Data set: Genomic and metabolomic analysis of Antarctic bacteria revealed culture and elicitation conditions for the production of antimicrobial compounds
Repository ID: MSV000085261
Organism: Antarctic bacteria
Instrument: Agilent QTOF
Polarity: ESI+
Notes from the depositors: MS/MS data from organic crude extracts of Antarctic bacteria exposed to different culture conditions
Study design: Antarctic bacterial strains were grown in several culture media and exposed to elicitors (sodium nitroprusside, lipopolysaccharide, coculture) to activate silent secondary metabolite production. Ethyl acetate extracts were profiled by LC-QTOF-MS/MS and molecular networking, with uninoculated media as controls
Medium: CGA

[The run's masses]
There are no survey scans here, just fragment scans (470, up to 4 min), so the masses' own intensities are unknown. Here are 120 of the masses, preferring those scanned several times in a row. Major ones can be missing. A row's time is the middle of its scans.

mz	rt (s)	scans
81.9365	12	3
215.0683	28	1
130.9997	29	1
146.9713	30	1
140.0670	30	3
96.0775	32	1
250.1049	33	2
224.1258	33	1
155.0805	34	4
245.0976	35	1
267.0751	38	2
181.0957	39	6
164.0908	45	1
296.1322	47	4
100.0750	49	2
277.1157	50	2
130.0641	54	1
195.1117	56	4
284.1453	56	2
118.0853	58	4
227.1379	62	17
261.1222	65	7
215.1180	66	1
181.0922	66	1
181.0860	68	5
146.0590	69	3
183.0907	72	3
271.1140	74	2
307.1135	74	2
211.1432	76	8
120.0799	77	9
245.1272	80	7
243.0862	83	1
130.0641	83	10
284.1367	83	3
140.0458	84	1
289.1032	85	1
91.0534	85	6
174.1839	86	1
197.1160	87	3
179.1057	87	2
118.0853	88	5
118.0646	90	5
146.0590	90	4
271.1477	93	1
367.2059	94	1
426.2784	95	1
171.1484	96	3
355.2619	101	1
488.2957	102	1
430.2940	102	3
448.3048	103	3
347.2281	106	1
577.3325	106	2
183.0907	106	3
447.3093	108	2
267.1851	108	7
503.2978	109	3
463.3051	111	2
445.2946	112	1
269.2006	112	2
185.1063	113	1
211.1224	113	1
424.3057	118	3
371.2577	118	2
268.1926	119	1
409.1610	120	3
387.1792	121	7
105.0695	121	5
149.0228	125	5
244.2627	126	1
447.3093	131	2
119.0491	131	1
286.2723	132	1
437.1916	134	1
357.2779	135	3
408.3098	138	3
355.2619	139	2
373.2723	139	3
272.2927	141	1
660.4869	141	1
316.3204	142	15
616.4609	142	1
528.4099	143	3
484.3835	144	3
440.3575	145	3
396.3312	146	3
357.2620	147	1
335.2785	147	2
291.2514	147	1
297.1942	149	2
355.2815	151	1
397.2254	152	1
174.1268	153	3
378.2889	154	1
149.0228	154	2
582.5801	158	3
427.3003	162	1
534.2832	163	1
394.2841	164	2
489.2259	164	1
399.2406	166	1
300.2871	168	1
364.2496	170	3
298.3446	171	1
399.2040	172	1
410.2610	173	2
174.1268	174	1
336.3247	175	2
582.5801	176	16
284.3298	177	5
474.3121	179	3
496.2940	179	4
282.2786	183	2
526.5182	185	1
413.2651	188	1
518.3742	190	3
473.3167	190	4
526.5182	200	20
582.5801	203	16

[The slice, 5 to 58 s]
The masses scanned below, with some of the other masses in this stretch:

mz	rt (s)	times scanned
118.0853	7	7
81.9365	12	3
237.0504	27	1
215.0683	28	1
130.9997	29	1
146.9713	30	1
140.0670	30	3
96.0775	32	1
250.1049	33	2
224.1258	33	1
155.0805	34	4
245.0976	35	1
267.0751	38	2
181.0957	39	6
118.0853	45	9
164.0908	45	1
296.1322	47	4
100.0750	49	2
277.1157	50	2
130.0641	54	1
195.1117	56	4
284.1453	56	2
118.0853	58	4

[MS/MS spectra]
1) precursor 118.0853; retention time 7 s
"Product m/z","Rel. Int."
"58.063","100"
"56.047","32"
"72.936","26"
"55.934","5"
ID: Ion formula C5H12NO2+; adduct and structure open. Some main peaks are unassigned, so the spectrum may be mixed.

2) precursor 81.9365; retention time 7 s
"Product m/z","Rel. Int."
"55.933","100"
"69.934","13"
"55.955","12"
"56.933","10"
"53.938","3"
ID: Likely inorganic or metal-containing ion. Estimated probability 0.80.

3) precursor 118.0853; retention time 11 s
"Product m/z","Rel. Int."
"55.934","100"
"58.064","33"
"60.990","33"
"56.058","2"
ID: Tentative composition C5H12NO2+. Some main peaks are unassigned, so the spectrum may be mixed.

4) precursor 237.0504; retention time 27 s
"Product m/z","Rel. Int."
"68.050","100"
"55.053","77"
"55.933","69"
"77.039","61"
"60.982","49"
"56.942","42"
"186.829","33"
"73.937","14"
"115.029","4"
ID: By mass alone: 68.050 C4H6N+, 55.053 C4H7+.

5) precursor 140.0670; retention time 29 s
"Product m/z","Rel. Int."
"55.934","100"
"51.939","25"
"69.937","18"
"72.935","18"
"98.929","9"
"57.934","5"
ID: Likely inorganic or metal-containing ion. Estimated probability 0.80.

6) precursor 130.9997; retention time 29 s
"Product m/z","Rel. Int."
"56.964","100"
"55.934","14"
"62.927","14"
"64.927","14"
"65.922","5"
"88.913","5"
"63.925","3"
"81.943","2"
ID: Likely inorganic or metal-containing ion. Estimated probability 0.80.

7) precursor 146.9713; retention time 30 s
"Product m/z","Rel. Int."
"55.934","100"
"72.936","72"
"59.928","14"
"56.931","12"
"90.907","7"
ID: Tentative composition C5HClN2Na+. Some main peaks are unassigned, so the spectrum may be mixed.

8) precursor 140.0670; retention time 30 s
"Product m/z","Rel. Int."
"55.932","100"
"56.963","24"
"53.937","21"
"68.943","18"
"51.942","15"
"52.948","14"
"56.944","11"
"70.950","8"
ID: Likely inorganic or metal-containing ion. Estimated probability 0.80.

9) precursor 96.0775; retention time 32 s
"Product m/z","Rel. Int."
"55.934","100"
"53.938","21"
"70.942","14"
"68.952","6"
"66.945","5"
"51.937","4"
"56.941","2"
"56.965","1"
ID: Likely inorganic or metal-containing ion. Estimated probability 0.80.

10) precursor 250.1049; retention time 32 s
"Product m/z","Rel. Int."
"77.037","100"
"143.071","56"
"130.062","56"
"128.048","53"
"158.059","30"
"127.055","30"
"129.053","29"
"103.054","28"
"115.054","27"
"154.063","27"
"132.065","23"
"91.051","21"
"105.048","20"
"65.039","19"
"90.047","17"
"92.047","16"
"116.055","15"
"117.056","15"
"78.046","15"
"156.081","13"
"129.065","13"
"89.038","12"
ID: Candidate ion formulas, none certain: C13H16NO4+ 0.45. By mass alone: 156.081 C11H10N+, 115.054 C9H7+, 65.039 C5H5+.

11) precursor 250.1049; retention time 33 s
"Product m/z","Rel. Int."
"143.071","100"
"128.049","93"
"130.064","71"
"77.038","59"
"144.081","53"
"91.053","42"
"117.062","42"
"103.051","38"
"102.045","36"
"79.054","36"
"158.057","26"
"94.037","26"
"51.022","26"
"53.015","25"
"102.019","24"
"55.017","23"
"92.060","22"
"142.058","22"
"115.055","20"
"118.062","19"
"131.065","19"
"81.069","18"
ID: Tentative composition C13H16NO4+. Estimated probability 0.60.
Peak assignments:
m/z 144.081 C10H10N+
m/z 143.071 C7H11O3+
m/z 130.064 C9H8N+
m/z 128.049 C9H6N+
m/z 115.055 C9H7+
m/z 102.019 C3H4NO3+
m/z 91.053 C7H7+
m/z 81.069 C6H9+
m/z 79.054 C6H7+
m/z 77.038 C6H5+
m/z 55.017 C3H3O+
m/z 51.022 C4H3+

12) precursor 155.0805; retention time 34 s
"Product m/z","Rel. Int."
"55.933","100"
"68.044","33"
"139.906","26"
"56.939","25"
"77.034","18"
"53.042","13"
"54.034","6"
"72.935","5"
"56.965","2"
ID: Tentative composition C7H11N2O2+. Some main peaks are unassigned, so the spectrum may be mixed.

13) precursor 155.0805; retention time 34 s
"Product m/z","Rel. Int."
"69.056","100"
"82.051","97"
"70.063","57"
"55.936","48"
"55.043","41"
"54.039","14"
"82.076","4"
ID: Tentative composition C7H11N2O2+. Estimated probability 0.51.
Ranked candidates for C7H10N2O2 [M+H]+:
1-ethyl-3-methylimidazol-3-ium-2-carboxylate, CCn1cc[n+](C)c1C(=O)[O-] (0.13)
none of these (0.87)

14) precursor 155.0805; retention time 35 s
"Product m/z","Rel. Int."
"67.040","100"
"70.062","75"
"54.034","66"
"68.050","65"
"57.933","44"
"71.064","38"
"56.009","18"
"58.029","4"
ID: C7H11N2O2+; most likely C7H10N2O2 as [M+H]+. No structure assigned. Estimated probability 0.85.
Peak assignments:
m/z 68.050 C4H6N+
m/z 54.034 C3H4N+
Ranked candidates for C7H10N2O2 [M+H]+:
2,3-dimethyl-1,2-dihydropyrazine-5-carboxylic acid, CC1=NC(C(=O)O)=CNC1C (0.20)
2-(1,3-dimethylimidazol-1-ium-4-yl)acetate, Cn1cc(CC(=O)[O-])[n+](C)c1 (0.09)
1-hydroxy-3,5,6-trimethylpyrazin-2-one, Cc1nc(C)c(=O)n(O)c1C (0.05)
none of these (0.66)

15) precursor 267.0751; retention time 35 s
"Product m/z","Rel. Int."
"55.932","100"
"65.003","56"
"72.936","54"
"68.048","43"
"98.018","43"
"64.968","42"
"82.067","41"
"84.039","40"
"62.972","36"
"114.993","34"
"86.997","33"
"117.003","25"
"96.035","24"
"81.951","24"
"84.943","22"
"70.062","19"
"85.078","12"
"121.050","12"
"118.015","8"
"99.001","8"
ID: Tentative composition C15H11N2O3+. A better scan would help confirm this. Some main peaks are unassigned, so the spectrum may be mixed.

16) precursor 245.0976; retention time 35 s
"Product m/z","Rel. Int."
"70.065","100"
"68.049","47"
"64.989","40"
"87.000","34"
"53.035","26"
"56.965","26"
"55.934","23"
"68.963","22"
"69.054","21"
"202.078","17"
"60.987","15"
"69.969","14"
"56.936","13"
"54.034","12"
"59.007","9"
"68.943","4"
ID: By mass alone: 70.065 C4H8N+, 54.034 C3H4N+.

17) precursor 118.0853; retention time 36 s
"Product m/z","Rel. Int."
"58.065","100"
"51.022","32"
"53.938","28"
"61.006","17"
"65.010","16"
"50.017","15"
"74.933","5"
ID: Tentative composition C5H12NO2+. Estimated probability 0.73.
Peak assignments:
m/z 58.065 C3H8N+
m/z 51.022 C4H3+

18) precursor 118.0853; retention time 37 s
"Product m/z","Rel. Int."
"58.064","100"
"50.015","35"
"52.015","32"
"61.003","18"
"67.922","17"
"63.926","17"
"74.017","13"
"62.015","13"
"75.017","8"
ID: Ion formula C5H12NO2+; adduct and structure open. Estimated probability 0.98. Class: Carboxylic acids and derivatives. A better scan would help confirm this.
Peak assignments:
m/z 58.064 C3H8N+

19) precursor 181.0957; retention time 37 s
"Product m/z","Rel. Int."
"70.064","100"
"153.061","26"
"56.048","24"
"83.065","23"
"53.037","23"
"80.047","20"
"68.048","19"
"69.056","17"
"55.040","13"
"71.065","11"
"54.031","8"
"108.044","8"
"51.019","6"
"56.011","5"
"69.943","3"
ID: Ion formula C9H13N2O2+; adduct and structure open. A better scan would help confirm this. Estimated probability 0.98.
Peak assignments:
m/z 108.044 C6H6NO+
m/z 70.064 C4H8N+
m/z 68.048 C4H6N+
m/z 53.037 C4H5+

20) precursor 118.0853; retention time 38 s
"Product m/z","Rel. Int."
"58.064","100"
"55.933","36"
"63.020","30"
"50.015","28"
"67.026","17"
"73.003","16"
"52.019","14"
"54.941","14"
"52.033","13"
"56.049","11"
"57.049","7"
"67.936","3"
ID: Ion formula C5H12NO2+; adduct and structure open. A better scan would help confirm this. Estimated probability 0.98.
Peak assignments:
m/z 58.064 C3H8N+
m/z 56.049 C3H6N+
m/z 52.019 C3H2N+

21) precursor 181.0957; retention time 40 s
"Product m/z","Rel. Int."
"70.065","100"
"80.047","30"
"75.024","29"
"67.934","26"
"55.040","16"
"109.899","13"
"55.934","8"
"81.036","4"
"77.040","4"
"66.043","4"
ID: Ion formula C9H13N2O2+; adduct and structure open. A better scan would help confirm this. Estimated probability 0.98.
Peak assignments:
m/z 70.065 C4H8N+

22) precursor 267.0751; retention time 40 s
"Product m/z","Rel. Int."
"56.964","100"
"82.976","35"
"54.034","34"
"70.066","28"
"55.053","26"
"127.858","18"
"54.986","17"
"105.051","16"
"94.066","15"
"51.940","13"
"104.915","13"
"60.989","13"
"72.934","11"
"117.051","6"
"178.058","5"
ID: Tentative composition C15H11N2O3+. A better scan would help confirm this. Some main peaks are unassigned, so the spectrum may be mixed.

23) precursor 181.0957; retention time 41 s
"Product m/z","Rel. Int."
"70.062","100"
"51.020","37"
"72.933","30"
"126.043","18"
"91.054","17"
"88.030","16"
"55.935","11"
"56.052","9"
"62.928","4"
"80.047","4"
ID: Tentative composition C9H13N2O2+. A better scan would help confirm this. Some main peaks are unassigned, so the spectrum may be mixed.

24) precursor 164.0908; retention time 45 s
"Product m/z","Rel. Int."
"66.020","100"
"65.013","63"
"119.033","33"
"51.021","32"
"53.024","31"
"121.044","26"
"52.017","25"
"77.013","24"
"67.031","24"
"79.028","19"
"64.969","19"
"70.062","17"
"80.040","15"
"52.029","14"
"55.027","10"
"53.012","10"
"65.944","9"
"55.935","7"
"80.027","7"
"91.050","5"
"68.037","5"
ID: [M+H]+ of C7H9N5, probably 6-dimethylaminopurine, CN(C)c1ncnc2nc[nH]c12. Estimated probability 0.81.
Peak assignments:
m/z 119.033 C5H3N4+
m/z 79.028 C4H3N2+
m/z 77.013 C4HN2+
m/z 65.013 C3HN2+
m/z 53.012 C2HN2+
m/z 52.017 C3H2N+
m/z 51.021 C4H3+
Ranked candidates for C7H9N5 [M+H]+:
6-dimethylaminopurine, CN(C)c1ncnc2nc[nH]c12 (0.81)
none of these (0.19)

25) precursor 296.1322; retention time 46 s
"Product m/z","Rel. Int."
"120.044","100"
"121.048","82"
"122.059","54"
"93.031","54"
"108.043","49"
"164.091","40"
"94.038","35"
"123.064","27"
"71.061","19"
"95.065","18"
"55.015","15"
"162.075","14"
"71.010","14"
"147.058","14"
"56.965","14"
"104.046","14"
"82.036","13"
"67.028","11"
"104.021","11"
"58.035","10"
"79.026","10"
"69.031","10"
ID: [M+H]+ of C12H17N5O4, probably N6,N6-Dimethyladenosine, CN(C)c1ncnc2c1ncn2C1OC(CO)C(O)C1O. Estimated probability 0.74.
Peak assignments:
m/z 123.064 C4H11O4+
m/z 122.059 C7H8NO+
m/z 120.044 C7H6NO+
m/z 108.043 C6H6NO+
m/z 71.061 C3H7N2+
m/z 67.028 C3H3N2+
Ranked candidates for C12H17N5O4 [M+H]+:
N6,N6-Dimethyladenosine, CN(C)c1ncnc2c1ncn2C1OC(CO)C(O)C1O (0.74)
none of these (0.26)

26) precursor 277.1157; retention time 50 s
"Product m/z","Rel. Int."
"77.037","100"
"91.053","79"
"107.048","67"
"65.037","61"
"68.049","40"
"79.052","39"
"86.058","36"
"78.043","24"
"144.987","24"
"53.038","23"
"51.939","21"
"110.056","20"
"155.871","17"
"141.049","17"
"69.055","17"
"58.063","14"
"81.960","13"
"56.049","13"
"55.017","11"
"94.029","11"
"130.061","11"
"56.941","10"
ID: [M+H]+ of C14H16N2O4; a weak lead is cyclo(3-Hydroxy-Pro-Tyr), O=C1NC(Cc2ccc(O)cc2)C(=O)N2CC(O)CC12 or something close to it. Estimated probability 0.58.
Peak assignments:
m/z 107.048 C7H7O+
m/z 94.029 C5H4NO+
m/z 91.053 C7H7+
m/z 86.058 C4H8NO+
m/z 77.037 C6H5+
m/z 68.049 C4H6N+
m/z 56.049 C3H6N+
m/z 55.017 C3H3O+
m/z 53.038 C4H5+

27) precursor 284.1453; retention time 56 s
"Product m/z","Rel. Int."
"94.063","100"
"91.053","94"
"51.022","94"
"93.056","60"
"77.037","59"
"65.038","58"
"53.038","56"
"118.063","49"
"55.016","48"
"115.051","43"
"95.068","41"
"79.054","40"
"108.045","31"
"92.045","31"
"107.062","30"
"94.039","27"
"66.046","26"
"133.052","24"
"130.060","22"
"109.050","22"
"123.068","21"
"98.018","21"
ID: By mass alone: 79.054 C6H7+, 55.016 C3H3O+.

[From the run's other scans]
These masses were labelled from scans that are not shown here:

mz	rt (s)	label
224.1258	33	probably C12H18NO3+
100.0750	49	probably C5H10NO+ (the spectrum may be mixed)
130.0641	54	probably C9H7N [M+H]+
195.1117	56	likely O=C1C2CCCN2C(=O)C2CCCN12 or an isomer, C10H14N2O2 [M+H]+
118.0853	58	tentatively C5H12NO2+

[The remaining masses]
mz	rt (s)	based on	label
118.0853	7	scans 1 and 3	probably C5H12NO2+ (the spectrum may be mixed)
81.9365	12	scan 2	probably an inorganic or metal-containing ion
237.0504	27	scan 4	unknown
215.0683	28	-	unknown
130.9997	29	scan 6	probably an inorganic or metal-containing ion
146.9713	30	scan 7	tentatively C5HClN2Na+ (the spectrum may be mixed)
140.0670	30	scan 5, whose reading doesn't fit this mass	unknown
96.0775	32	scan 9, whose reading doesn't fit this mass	unknown
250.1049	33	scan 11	tentatively C13H16NO4+
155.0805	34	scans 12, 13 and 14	probably C7H10N2O2 [M+H]+
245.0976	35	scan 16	unknown
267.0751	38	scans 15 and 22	tentatively C15H11N2O3+ (the spectrum may be mixed)
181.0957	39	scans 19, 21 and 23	probably C9H13N2O2+
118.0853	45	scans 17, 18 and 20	tentatively C5H12NO2+
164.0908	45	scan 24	likely 6-dimethylaminopurine, C7H9N5 [M+H]+
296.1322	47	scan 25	likely N6,N6-Dimethyladenosine, C12H17N5O4 [M+H]+
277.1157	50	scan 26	tentatively cyclo(3-Hydroxy-Pro-Tyr) or an isomer, C14H16N2O4 [M+H]+
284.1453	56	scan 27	unknown